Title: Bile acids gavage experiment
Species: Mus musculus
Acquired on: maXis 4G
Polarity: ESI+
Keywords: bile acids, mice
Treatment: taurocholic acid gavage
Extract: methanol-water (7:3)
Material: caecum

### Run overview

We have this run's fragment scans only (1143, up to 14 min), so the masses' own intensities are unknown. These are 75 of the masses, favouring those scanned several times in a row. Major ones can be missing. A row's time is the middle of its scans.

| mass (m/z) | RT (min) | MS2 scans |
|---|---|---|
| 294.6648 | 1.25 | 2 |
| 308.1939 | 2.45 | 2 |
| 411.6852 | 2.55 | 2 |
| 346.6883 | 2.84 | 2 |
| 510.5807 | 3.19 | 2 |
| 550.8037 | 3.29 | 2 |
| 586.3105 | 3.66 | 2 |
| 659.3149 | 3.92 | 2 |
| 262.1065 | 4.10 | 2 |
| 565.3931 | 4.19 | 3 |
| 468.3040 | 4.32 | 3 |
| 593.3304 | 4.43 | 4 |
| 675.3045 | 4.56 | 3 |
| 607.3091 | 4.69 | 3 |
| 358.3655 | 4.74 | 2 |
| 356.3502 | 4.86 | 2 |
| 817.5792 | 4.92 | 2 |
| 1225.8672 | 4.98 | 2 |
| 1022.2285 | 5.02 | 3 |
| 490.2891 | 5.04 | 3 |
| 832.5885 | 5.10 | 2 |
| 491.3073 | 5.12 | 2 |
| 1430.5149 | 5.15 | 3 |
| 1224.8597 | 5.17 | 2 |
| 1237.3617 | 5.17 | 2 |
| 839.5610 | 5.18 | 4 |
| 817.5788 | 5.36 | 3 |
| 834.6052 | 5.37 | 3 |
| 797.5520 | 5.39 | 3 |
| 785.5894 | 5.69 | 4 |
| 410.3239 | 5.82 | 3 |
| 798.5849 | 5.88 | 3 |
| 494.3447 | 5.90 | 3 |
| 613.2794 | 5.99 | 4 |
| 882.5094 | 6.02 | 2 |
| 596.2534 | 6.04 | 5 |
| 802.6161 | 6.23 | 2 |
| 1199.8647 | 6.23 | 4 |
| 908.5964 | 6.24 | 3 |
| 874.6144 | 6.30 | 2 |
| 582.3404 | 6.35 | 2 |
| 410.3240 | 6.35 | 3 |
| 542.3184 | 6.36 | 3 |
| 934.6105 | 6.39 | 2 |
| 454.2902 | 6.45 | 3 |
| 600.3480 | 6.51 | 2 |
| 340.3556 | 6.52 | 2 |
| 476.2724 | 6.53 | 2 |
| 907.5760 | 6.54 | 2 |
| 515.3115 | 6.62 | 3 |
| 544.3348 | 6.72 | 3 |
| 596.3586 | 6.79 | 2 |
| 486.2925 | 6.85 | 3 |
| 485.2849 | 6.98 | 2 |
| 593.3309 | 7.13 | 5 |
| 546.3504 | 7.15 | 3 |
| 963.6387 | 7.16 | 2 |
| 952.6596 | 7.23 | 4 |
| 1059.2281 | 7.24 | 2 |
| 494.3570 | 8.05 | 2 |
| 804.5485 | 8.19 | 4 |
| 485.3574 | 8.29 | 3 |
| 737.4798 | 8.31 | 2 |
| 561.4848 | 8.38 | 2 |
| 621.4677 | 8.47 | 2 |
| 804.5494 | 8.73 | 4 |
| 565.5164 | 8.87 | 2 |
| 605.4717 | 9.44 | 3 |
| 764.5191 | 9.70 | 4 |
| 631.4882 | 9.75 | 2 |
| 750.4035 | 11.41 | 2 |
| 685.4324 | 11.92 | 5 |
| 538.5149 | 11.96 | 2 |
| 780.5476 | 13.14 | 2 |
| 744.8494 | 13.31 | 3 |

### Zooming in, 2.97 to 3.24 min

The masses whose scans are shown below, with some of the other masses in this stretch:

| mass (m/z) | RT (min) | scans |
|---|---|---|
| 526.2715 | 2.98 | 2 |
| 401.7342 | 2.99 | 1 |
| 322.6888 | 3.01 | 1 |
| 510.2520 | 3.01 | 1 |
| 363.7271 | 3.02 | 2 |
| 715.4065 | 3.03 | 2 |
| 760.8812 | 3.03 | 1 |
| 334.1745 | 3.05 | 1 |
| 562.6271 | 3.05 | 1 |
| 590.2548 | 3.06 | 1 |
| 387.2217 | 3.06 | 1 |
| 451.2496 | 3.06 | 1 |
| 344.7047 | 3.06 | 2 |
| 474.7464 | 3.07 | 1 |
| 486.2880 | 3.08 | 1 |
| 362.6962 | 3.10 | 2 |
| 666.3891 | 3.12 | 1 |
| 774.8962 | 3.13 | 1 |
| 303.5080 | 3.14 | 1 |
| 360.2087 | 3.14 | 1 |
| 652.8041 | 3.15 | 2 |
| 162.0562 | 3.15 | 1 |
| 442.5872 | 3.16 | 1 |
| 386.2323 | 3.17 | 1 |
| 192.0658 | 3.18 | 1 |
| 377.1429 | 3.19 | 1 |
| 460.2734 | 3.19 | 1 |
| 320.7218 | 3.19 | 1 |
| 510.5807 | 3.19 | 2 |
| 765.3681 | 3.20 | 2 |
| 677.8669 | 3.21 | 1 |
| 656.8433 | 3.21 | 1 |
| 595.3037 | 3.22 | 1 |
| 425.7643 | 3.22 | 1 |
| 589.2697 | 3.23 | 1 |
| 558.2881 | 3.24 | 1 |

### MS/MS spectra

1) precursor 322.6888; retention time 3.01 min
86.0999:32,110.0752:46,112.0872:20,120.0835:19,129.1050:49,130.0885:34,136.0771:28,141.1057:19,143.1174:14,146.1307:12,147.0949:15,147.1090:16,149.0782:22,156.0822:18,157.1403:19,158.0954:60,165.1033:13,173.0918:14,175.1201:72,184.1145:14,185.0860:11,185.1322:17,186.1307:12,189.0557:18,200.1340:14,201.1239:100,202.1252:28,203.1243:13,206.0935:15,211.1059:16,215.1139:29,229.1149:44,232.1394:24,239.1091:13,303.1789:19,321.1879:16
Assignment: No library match. No confident formula. By mass alone: 112.0872 C5H10N3+.

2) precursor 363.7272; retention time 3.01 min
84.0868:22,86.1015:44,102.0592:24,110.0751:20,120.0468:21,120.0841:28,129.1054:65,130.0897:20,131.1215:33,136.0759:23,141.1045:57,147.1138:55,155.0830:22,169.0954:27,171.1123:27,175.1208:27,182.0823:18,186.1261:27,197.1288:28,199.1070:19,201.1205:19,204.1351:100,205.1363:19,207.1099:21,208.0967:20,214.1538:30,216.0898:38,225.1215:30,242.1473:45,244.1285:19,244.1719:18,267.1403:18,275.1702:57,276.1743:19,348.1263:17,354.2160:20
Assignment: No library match. No confident formula. By mass alone: 136.0759 C8H10NO+. Possible markers: 136.0759 (tyrosine immonium).

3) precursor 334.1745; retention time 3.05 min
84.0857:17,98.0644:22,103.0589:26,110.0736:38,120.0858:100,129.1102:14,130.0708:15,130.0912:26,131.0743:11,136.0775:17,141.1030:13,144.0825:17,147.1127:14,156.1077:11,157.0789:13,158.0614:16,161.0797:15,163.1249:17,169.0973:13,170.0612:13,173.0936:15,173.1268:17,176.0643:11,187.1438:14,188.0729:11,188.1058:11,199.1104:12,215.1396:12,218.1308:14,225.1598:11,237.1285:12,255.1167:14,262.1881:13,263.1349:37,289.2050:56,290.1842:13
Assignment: Best ion formula, uncertain: C17H24N3O4+. This ion alone may not settle the call. Some main peaks are unassigned, so the spectrum may be mixed.

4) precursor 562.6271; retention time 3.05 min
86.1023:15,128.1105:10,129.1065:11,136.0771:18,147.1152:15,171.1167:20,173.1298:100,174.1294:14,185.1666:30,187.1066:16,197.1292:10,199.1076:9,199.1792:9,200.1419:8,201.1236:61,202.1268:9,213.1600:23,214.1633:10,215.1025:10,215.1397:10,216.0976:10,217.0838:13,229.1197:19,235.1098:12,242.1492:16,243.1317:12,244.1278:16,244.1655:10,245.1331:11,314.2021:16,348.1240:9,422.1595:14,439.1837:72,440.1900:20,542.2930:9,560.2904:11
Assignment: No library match. No confident formula. By mass alone: 171.1167 C13H15+.

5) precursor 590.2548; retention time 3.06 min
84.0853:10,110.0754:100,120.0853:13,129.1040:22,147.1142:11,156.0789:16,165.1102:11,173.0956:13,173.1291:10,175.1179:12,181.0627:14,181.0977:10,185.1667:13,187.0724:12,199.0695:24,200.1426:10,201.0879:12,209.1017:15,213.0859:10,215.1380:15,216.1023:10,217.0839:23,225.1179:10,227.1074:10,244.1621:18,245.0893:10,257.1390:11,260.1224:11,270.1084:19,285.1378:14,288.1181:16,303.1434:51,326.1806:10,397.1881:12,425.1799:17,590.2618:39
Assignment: Ion C26H36N7O9+, likely [M+H]+ of C26H35N7O9; structure open. Estimated probability 0.90. Likely class: Polypeptides. A better scan would help confirm this.
Annotated peaks: 173.0956 C12H13O+ | 173.1291 C8H17N2O2+ | 181.0977 C9H13N2O2+ | 209.1017 C8H17O6+ | 216.1023 C13H14NO2+ | 217.0839 C9H9N6O+ | 227.1074 C15H15O2+ | 245.0893 C8H13N4O5+ | 260.1224 C8H16N6O4+• | 270.1084 C11H16N3O5+ | 285.1378 C20H17N2+ | 303.1434 C14H23O7+ | 326.1806 C13H28NO8+ | 590.2618 precursor
Structure candidates for C26H35N7O9 [M+H]+, most likely first: CC(NC(=O)C(CO)NC(=O)C(N)CCC(=O)O)C(=O)NC(Cc1cnc[nH]1)C(=O)NC(Cc1ccccc1)C(=O)O (in silico) 0.17 | other 0.83

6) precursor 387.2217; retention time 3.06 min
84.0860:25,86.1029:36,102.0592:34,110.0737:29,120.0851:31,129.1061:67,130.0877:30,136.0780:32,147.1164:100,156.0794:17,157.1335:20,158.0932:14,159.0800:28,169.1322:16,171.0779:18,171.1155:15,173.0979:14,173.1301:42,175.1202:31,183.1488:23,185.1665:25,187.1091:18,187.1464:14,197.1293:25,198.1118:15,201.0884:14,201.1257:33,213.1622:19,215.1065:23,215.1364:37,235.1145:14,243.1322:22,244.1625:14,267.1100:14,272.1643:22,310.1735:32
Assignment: Best ion formula, uncertain: C17H31N4O6+. This ion alone may not settle the call.

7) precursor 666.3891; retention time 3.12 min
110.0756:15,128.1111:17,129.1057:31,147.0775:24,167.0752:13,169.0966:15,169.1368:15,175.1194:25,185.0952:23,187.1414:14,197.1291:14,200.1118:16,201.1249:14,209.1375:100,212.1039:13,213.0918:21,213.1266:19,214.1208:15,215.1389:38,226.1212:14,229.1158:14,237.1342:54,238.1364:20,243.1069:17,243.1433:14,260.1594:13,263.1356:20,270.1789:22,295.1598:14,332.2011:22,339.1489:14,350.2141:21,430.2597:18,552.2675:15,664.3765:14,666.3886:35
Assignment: Ion C30H52N9O8+, likely [M+H]+ of C30H51N9O8; structure open. A better scan would help confirm this. Estimated probability 0.85.
Annotated peaks: 147.0775 C5H11N2O3+ | 169.0966 C8H13N2O2+ | 175.1194 C6H15N4O2+ | 185.0952 C11H11N3+• | 197.1291 C10H17N2O2+ | 212.1039 C9H14N3O3+ | 213.0918 C14H13O2+ | 213.1266 C13H15N3+• | 215.1389 C10H19N2O3+ | 243.1069 C8H19O8+ | 243.1433 C8H17N7O2+• | 339.1489 C23H19N2O+ | 350.2141 C12H28N7O5+ | 552.2675 C23H36N8O8+• | 666.3886 precursor

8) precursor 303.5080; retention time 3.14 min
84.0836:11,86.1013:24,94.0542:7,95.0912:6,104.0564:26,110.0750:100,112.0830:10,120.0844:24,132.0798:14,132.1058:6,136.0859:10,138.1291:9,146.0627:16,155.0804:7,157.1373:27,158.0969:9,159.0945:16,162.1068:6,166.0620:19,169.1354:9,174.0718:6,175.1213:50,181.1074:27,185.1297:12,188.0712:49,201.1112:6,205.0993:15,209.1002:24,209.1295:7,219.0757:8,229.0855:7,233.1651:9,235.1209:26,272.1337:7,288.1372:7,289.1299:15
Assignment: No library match. No confident formula.

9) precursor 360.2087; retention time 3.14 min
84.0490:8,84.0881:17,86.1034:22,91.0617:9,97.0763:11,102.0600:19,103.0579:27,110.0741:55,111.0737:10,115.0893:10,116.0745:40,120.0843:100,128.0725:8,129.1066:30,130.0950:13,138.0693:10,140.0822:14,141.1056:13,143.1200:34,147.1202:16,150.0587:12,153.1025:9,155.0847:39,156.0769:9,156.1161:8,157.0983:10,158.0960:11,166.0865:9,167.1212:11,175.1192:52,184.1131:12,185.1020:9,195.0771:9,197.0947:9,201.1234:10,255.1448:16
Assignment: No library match. No confident formula. By mass alone: 158.0960 C11H12N+, 156.0769 C6H10N3O2+, 153.1025 C8H13N2O+, 140.0822 C6H10N3O+, 97.0763 C5H9N2+.

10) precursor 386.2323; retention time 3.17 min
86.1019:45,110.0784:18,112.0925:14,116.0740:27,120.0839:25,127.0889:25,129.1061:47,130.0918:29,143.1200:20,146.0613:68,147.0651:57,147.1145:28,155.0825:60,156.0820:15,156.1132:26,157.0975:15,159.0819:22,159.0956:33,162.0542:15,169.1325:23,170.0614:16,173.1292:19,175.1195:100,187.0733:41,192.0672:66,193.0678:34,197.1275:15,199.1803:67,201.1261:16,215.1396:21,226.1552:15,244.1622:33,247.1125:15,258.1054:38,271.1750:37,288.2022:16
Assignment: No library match. No confident formula. By mass alone: 157.0975 C7H13N2O2+, 156.1132 C7H14N3O+.

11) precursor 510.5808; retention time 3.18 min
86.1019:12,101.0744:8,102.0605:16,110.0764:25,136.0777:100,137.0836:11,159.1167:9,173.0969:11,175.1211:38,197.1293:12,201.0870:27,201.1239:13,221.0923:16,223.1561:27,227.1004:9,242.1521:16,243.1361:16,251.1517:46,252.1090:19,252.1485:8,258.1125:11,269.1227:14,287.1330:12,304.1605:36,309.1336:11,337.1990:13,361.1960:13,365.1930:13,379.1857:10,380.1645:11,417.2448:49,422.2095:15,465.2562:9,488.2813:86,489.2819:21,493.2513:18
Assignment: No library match. No confident formula. By mass alone: 159.1167 C12H15+.

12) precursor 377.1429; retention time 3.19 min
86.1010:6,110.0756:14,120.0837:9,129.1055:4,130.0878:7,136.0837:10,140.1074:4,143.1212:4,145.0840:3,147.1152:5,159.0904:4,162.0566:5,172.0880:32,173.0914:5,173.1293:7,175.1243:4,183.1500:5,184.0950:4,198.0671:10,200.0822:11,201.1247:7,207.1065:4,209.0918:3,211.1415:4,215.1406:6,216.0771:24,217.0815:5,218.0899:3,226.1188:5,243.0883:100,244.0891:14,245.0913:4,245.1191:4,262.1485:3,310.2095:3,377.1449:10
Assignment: Likely Riboflavin, Cc1cc2nc3c(=O)[nH]c(=O)nc-3n(CC(O)C(O)C(O)CO)c2cc1C (C17H20N4O6, [M+H]+). Estimated probability 0.86.
Annotated peaks: 172.0880 C10H10N3+ | 198.0671 C11H8N3O+ | 200.0822 C11H10N3O+ | 216.0771 C11H10N3O2+ | 226.1188 C10H16N3O3+ | 243.0883 C12H11N4O2+ (piece *n1c2nc(=O)[nH]c(=O)c-2nc2cc(C)c(C)cc21) | 377.1449 precursor
Structure candidates for C17H20N4O6 [M+H]+, most likely first: Riboflavin, Cc1cc2nc3c(=O)[nH]c(=O)nc-3n(CC(O)C(O)C(O)CO)c2cc1C 0.86 | other 0.14

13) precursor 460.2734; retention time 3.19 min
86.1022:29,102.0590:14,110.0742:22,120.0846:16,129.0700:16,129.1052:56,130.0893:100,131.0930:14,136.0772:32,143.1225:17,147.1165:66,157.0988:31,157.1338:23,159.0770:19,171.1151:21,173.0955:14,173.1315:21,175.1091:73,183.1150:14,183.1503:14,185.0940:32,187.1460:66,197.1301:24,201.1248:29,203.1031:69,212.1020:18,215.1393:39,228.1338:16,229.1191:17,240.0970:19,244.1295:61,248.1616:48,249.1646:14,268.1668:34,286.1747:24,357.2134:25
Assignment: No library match. No confident formula. By mass alone: 159.0770 C6H11N2O3+, 157.1338 C8H17N2O+, 147.1165 C11H15+, 129.0700 C10H9+.

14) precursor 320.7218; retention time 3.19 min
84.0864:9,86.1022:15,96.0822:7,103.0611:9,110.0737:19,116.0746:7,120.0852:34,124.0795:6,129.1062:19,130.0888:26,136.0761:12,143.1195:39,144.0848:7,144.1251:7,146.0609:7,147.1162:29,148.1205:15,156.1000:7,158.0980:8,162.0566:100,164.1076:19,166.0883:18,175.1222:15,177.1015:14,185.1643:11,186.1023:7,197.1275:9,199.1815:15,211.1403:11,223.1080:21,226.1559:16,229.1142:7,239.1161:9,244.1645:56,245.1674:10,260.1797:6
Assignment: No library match. No confident formula.

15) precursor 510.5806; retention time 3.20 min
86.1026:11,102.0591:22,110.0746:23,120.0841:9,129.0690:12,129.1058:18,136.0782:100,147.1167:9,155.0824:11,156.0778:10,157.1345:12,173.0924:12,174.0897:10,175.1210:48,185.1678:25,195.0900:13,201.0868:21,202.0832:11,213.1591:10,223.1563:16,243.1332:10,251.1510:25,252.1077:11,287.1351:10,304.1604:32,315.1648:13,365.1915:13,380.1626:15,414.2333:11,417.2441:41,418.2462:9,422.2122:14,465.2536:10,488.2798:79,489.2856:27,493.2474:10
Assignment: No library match. No confident formula. By mass alone: 173.0924 C7H13N2O3+, 157.1345 C8H17N2O+, 147.1167 C11H15+.

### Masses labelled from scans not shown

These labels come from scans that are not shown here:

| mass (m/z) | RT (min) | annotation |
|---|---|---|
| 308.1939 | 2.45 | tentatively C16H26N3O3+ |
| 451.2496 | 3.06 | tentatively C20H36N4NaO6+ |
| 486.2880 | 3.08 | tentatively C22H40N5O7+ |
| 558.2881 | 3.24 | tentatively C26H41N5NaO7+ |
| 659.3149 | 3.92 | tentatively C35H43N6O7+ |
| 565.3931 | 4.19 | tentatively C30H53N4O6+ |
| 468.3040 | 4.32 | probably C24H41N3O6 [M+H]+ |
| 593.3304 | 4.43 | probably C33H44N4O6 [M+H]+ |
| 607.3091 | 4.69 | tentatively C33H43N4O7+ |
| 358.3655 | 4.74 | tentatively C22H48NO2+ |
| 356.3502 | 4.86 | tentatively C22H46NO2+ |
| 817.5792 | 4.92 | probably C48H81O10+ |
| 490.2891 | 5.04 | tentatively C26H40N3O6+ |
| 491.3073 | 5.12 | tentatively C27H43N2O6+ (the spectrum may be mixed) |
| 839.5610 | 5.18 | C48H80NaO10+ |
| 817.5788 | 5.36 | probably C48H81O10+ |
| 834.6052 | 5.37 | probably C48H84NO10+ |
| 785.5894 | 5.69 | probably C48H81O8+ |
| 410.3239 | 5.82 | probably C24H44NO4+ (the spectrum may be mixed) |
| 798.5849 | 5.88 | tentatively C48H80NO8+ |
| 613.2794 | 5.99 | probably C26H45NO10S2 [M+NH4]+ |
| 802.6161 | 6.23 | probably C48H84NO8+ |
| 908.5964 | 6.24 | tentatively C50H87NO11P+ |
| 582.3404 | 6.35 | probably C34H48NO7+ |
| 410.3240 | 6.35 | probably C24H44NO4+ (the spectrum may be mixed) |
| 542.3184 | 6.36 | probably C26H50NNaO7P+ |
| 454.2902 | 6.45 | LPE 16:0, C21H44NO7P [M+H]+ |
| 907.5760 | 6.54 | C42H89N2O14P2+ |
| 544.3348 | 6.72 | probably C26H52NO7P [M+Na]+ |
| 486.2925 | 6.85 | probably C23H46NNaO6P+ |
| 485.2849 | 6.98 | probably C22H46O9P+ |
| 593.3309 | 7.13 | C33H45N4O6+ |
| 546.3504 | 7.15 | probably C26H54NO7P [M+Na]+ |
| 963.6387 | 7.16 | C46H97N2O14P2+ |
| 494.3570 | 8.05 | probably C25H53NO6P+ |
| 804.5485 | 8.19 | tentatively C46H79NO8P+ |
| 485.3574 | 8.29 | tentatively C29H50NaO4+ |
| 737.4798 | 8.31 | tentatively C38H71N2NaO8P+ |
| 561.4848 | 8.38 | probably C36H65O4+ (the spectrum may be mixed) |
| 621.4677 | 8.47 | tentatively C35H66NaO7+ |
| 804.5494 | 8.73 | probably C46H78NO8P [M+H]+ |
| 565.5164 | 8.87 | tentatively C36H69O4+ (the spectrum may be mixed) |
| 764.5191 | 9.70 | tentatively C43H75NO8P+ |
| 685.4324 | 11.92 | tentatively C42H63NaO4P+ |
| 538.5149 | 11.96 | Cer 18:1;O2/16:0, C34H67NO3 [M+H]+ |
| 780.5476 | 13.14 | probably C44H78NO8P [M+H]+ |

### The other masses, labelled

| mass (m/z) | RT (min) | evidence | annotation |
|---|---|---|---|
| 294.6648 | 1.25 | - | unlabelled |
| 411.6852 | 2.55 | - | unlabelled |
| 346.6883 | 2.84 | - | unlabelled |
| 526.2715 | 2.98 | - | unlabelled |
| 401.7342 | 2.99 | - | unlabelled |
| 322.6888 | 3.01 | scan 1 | unlabelled |
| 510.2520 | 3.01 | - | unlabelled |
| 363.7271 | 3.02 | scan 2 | unlabelled |
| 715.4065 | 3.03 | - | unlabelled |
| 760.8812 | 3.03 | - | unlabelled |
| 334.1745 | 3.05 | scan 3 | tentatively C17H24N3O4+ (the spectrum may be mixed) |
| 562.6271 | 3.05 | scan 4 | unlabelled |
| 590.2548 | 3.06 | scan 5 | probably C26H35N7O9 [M+H]+ |
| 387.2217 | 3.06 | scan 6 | tentatively C17H31N4O6+ |
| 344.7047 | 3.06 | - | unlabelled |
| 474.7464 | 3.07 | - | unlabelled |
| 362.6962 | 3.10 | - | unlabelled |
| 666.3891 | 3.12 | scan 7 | probably C30H51N9O8 [M+H]+ |
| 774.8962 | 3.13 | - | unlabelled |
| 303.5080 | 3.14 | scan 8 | unlabelled |
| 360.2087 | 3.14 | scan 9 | unlabelled |
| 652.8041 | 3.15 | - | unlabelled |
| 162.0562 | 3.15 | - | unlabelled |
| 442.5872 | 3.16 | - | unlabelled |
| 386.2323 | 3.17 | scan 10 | unlabelled |
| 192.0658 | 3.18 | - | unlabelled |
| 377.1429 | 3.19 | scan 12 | likely Riboflavin, C17H20N4O6 [M+H]+ |
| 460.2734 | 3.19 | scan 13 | unlabelled |
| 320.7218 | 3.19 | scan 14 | unlabelled |
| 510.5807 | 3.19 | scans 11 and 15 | unlabelled |
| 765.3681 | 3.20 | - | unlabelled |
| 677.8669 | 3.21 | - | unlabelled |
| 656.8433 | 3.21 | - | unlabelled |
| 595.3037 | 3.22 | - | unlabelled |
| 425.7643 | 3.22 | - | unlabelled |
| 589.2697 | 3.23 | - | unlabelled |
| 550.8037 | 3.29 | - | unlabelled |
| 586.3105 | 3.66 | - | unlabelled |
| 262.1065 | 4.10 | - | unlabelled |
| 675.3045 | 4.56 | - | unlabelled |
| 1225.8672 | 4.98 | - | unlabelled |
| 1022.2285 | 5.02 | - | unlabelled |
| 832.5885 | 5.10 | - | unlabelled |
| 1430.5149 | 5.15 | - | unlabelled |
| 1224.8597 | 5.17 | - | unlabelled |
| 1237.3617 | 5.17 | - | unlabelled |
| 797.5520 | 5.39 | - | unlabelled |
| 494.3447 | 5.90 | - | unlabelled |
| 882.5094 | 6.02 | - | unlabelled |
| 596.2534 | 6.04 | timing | probably [M+H]+ of the molecule that gives 613.2794 (C26H45NO10S2) |
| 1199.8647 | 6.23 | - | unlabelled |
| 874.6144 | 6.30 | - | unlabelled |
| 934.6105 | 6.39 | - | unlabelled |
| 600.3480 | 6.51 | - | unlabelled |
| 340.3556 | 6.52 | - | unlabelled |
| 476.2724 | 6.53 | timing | probably [M+Na]+ of the molecule that gives 454.2902 (LPE 16:0) |
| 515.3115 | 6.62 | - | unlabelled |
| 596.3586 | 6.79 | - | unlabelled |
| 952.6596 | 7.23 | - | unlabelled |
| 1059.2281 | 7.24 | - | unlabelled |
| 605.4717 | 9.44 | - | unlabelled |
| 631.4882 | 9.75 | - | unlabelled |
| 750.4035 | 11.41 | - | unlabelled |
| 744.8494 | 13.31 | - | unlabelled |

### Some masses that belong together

- At 5.99 min, 2 masses probably come from one molecule, C26H45NO10S2: 613.2794 [M+NH4]+ and 596.2534 [M+H]+.
- At 6.45 min, 2 masses probably come from one molecule, LPE 16:0 (C21H44NO7P): 454.2902 [M+H]+ and 476.2724 [M+Na]+.